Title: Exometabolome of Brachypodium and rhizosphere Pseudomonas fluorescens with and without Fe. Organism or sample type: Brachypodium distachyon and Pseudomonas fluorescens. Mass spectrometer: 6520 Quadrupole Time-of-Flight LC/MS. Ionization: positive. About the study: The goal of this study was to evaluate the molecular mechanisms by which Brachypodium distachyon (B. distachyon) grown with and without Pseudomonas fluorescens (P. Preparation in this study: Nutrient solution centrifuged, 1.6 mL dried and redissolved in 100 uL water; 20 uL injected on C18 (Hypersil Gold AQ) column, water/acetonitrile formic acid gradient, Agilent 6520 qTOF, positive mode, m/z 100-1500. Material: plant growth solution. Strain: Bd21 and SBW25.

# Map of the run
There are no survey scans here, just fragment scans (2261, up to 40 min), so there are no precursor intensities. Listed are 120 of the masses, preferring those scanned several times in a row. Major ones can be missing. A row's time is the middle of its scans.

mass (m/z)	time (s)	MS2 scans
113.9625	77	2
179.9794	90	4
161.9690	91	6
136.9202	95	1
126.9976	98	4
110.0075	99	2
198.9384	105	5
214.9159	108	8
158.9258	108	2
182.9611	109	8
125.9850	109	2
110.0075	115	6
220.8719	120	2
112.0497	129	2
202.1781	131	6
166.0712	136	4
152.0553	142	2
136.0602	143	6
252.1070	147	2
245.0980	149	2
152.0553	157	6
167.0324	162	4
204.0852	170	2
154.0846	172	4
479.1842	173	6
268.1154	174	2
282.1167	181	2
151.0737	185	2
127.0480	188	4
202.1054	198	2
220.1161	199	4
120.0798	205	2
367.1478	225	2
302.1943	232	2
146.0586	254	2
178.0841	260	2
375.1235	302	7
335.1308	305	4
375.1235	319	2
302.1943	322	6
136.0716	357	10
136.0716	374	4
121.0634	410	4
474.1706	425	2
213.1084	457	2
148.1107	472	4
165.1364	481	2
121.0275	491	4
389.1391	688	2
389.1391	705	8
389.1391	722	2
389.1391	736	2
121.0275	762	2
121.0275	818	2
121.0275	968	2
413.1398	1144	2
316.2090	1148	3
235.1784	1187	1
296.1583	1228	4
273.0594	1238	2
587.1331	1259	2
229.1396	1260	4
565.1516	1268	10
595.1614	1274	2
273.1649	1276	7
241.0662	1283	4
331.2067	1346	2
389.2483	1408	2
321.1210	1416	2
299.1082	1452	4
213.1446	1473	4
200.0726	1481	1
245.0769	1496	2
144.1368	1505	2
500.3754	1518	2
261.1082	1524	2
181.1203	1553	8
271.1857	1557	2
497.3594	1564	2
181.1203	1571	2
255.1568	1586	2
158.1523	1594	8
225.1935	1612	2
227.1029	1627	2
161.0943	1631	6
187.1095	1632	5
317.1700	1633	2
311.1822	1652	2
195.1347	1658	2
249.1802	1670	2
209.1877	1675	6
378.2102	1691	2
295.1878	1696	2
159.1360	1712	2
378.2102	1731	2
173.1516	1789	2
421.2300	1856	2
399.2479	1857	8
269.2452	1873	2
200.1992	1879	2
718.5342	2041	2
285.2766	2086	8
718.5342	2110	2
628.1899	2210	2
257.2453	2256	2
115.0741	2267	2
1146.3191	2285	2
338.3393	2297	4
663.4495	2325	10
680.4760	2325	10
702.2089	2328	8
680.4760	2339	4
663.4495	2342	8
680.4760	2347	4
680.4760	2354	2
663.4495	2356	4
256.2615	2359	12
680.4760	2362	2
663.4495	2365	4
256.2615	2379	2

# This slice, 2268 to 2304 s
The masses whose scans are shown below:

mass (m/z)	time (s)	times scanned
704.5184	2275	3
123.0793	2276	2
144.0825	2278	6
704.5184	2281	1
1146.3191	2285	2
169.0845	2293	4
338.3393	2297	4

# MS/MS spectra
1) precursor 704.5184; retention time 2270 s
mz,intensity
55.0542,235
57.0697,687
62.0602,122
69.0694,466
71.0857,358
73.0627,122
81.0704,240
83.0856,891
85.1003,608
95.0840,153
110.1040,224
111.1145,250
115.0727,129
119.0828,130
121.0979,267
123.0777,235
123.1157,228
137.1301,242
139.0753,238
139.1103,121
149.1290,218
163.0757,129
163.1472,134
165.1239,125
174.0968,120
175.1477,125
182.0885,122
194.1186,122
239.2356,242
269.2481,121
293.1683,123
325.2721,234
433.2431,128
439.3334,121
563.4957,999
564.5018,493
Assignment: Level 3: PE 33:1 | C38H74NO8P | [M+H]+. Sum composition; the individual chains are not resolved.
Annotated peaks:
- m/z 55.0542 C4H7+
- m/z 57.0697 C4H9+
- m/z 62.0602 C2H8NO+
- m/z 69.0694 C5H9+
- m/z 71.0857 C5H11+
- m/z 83.0856 C6H11+
- m/z 85.1003 C6H13+
- m/z 95.0840 C7H11+
- m/z 123.1157 C9H15+
- m/z 139.1103 C9H15O+
- m/z 163.1472 C12H19+
- m/z 175.1477 C13H19+
- m/z 239.2356 C16H31O+
- m/z 325.2721 C20H37O3+
- m/z 563.4957 C36H67O4+

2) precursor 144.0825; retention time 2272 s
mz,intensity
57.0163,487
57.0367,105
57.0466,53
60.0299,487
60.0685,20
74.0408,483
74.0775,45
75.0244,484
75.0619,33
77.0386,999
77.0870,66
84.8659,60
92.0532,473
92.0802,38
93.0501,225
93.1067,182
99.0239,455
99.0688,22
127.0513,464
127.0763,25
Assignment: Tentative composition C7H14NS+. This scan alone may not settle the call. Much of the strong signal is not assigned to this ion.

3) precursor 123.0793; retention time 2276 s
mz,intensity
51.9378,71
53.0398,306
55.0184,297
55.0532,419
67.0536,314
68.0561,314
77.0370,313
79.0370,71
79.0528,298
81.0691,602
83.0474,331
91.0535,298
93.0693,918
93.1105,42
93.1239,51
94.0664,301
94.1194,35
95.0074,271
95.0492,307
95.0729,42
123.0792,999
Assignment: Composition C8H11O+; not identified further. (p = 0.99).
Annotated peaks:
- m/z 55.0184 C3H3O+ loss of C5H8
- m/z 55.0532 C4H7+ loss of C4H4O
- m/z 67.0536 C5H7+ loss of C3H4O
- m/z 77.0370 C6H5+ loss of C2H6O
- m/z 79.0528 C6H7+ loss of C2H4O
- m/z 81.0691 C6H9+ loss of C2H2O
- m/z 83.0474 C5H7O+ loss of C3H4
- m/z 91.0535 C7H7+ loss of CH4O
- m/z 93.0693 C7H9+ loss of CH2O
- m/z 95.0492 C6H7O+ loss of C2H4
- m/z 123.0792 precursor

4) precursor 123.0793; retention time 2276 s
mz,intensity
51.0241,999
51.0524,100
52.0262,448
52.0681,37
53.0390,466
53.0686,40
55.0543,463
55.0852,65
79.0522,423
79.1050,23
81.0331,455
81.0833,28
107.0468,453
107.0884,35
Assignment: Composition C8H11O+; not identified further. This scan alone may not settle the call.

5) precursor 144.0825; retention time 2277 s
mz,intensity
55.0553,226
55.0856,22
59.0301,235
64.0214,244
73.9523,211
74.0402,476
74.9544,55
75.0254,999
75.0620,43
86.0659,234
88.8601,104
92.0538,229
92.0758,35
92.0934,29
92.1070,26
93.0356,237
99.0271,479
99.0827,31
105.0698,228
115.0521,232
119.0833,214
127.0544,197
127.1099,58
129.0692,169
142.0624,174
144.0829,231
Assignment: Ion C7H14NS+, likely [M+H]+ of C7H13NS; structure open.

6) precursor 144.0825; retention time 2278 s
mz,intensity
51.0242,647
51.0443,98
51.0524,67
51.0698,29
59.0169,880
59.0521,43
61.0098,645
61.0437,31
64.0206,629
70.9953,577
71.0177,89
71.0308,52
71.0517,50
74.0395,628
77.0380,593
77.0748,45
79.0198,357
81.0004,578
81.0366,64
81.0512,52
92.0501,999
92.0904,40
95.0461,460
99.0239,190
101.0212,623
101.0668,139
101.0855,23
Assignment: Tentative composition C7H14NS+. This scan alone may not settle the call. Much of the strong signal is not assigned to this ion.

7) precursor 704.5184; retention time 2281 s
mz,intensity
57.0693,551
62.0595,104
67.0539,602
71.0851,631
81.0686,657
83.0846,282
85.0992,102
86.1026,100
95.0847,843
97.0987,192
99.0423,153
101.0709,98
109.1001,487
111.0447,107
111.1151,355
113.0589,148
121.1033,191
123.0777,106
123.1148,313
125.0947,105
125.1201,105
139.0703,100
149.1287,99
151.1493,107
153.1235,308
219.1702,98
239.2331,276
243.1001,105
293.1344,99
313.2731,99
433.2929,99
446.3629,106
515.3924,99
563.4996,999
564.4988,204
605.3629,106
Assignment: PE 33:1, C38H74NO8P, [M+H]+; phosphatidylethanolamine by its class-specific fragments. Sum composition; the individual chains are not resolved.
Annotated peaks:
- m/z 57.0693 C4H9+
- m/z 62.0595 C2H8NO+
- m/z 67.0539 C5H7+
- m/z 71.0851 C5H11+
- m/z 81.0686 C6H9+
- m/z 83.0846 C6H11+
- m/z 95.0847 C7H11+
- m/z 99.0423 C5H7O2+
- m/z 109.1001 C8H13+
- m/z 111.1151 C8H15+
- m/z 113.0589 C6H9O2+
- m/z 123.1148 C9H15+
- m/z 125.0947 C8H13O+
- m/z 243.1001 C15H15O3+
- m/z 293.1344 C16H21O5+
- m/z 563.4996 C36H67O4+

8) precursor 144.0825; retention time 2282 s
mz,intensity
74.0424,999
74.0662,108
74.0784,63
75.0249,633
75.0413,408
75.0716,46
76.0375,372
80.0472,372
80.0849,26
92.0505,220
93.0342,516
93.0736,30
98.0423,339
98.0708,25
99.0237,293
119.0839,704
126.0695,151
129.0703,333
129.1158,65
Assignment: Tentative composition C7H14NS+. This scan alone may not settle the call. Much of the strong signal is not assigned to this ion.

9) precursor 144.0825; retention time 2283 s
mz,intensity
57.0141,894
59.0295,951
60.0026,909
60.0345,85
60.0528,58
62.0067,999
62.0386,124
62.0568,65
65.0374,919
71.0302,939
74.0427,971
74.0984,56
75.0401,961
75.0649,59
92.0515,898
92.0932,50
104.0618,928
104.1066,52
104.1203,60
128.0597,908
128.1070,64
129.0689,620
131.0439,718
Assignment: Tentative composition C7H14NS+. This scan alone may not settle the call. Much of the strong signal is not assigned to this ion.

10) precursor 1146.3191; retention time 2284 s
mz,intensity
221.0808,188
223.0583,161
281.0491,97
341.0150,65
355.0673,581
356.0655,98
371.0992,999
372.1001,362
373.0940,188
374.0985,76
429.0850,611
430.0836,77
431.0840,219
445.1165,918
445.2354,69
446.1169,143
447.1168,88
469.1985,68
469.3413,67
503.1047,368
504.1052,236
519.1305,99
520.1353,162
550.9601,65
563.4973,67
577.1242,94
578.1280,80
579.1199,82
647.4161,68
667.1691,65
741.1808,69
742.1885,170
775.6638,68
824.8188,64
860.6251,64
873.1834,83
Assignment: Likely siloxane background ion. This scan alone may not settle the call. (p = 0.93)

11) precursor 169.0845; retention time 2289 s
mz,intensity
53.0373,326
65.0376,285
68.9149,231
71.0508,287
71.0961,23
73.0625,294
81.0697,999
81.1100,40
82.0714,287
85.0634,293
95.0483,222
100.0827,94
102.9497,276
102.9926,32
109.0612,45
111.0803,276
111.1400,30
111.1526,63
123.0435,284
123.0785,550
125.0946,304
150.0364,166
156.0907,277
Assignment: Composition C9H13O3+; not identified further. (p = 0.97).
Annotated peaks:
- m/z 53.0373 C4H5+
- m/z 65.0376 C5H5+
- m/z 81.0697 C6H9+ loss of C3H4O3
- m/z 85.0634 C5H9O+ loss of C4H4O2
- m/z 95.0483 C6H7O+ loss of C3H6O2
- m/z 111.0803 C7H11O+ loss of C2H2O2
- m/z 123.0435 C7H7O2+ loss of C2H6O
- m/z 123.0785 C8H11O+ loss of CH2O2
- m/z 125.0946 C8H13O+ loss of CO2

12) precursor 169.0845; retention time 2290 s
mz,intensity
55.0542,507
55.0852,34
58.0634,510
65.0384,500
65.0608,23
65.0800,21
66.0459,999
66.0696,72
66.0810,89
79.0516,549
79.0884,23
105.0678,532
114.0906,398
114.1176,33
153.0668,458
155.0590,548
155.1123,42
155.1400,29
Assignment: Tentative composition C9H13O3+. Much of the strong signal is not assigned to this ion.

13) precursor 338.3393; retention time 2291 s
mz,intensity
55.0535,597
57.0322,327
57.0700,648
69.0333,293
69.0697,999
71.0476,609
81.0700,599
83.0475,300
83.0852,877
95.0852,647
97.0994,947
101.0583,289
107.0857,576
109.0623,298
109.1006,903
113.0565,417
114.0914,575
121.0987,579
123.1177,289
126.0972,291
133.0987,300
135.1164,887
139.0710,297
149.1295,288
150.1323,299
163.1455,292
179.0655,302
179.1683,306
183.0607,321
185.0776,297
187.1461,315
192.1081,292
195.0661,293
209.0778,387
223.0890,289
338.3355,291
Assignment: Ion C22H44NO+, likely [M+H]+ of C22H43NO; structure open. (p = 0.93).
Annotated peaks:
- m/z 55.0535 C4H7+
- m/z 57.0322 C3H5O+
- m/z 57.0700 C4H9+
- m/z 69.0333 C4H5O+
- m/z 69.0697 C5H9+
- m/z 71.0476 C4H7O+
- m/z 81.0700 C6H9+
- m/z 83.0475 C5H7O+
- m/z 83.0852 C6H11+
- m/z 95.0852 C7H11+
- m/z 97.0994 C7H13+
- m/z 107.0857 C8H11+
- m/z 109.1006 C8H13+
- m/z 114.0914 C6H12NO+
- m/z 135.1164 C10H15+
- m/z 338.3355 precursor

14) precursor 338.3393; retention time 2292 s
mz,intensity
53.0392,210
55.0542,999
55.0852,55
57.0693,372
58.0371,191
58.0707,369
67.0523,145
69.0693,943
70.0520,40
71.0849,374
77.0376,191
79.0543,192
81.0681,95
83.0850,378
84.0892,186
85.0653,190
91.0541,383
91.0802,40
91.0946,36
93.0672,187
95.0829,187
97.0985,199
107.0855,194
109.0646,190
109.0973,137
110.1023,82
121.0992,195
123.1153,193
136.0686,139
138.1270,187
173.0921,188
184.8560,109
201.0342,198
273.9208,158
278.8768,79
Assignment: Ion C22H44NO+, likely [M+H]+ of C22H43NO; structure open. (p = 1.00).
Annotated peaks:
- m/z 55.0542 C4H7+
- m/z 57.0693 C4H9+
- m/z 69.0693 C5H9+
- m/z 71.0849 C5H11+
- m/z 77.0376 C6H5+
- m/z 79.0543 C6H7+
- m/z 83.0850 C6H11+
- m/z 91.0541 C7H7+
- m/z 107.0855 C8H11+
- m/z 109.0646 C7H9O+
- m/z 121.0992 C9H13+
- m/z 123.1153 C9H15+
- m/z 138.1270 C9H16N+

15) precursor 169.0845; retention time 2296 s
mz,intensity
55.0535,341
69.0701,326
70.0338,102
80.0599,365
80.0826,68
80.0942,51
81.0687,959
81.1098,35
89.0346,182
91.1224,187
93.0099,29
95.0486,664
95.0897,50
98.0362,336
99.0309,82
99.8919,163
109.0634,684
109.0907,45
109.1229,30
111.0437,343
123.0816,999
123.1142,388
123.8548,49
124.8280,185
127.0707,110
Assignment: Ion C9H13O3+, likely [M+H]+ of C9H12O3; structure open. (p = 0.81).
Annotated peaks:
- m/z 55.0535 C4H7+
- m/z 69.0701 C5H9+
- m/z 81.0687 C6H9+ loss of C3H4O3
- m/z 95.0486 C6H7O+ loss of C3H6O2
- m/z 109.0634 C7H9O+ loss of C2H4O2
- m/z 111.0437 C6H7O2+ loss of C3H6O

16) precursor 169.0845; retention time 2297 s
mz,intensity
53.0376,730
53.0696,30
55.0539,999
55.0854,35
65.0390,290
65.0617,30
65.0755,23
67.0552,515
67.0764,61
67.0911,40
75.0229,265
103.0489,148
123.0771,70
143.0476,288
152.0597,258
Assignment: Ion C9H13O3+, likely [M+H]+ of C9H12O3; structure open. (p = 0.73).
Annotated peaks:
- m/z 53.0376 C4H5+
- m/z 55.0539 C4H7+
- m/z 65.0390 C5H5+

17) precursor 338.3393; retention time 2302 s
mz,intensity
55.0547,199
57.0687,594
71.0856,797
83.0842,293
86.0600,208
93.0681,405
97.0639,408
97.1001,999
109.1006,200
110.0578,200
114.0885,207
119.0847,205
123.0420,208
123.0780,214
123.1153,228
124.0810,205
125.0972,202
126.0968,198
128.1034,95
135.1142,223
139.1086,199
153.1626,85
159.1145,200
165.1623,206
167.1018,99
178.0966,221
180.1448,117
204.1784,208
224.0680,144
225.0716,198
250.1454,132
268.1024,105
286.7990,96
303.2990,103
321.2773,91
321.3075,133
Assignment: Lipid FA 22:1 amide (C22H43NO, [M+H]+); chains and positions are not fixed. (p = 0.91).
Annotated peaks:
- m/z 55.0547 C4H7+
- m/z 57.0687 C4H9+
- m/z 71.0856 C5H11+
- m/z 83.0842 C6H11+
- m/z 86.0600 C4H8NO+
- m/z 93.0681 C7H9+
- m/z 97.0639 C6H9O+
- m/z 97.1001 C7H13+
- m/z 109.1006 C8H13+
- m/z 119.0847 C9H11+
- m/z 123.1153 C9H15+
- m/z 153.1626 C11H21+
- m/z 165.1623 C12H21+

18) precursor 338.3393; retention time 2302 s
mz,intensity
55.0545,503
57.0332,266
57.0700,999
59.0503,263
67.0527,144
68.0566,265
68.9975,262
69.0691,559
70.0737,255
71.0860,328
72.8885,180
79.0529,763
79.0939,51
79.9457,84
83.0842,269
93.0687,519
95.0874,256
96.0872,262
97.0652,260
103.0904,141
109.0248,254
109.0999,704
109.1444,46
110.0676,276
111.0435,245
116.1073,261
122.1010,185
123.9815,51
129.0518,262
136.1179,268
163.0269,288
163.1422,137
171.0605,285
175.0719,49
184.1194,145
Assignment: Tentative composition C22H44NO+.

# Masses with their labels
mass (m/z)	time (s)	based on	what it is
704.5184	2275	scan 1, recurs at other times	PE 33:1, C38H74NO8P [M+H]+ (perhaps background, or a peak's tail)
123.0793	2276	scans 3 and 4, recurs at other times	C8H11O+ (perhaps background, or a peak's tail)
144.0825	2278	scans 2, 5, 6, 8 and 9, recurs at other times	probably C7H13NS [M+H]+ (perhaps background, or a peak's tail)
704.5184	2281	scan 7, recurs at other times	PE 33:1, C38H74NO8P [M+H]+ (perhaps background, or a peak's tail)
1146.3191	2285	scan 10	probably a siloxane background ion
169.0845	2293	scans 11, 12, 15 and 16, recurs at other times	probably C9H12O3 [M+H]+ (perhaps background, or a peak's tail)
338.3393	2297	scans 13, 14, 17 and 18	FA 22:1 amide, C22H43NO [M+H]+, usually a lab contaminant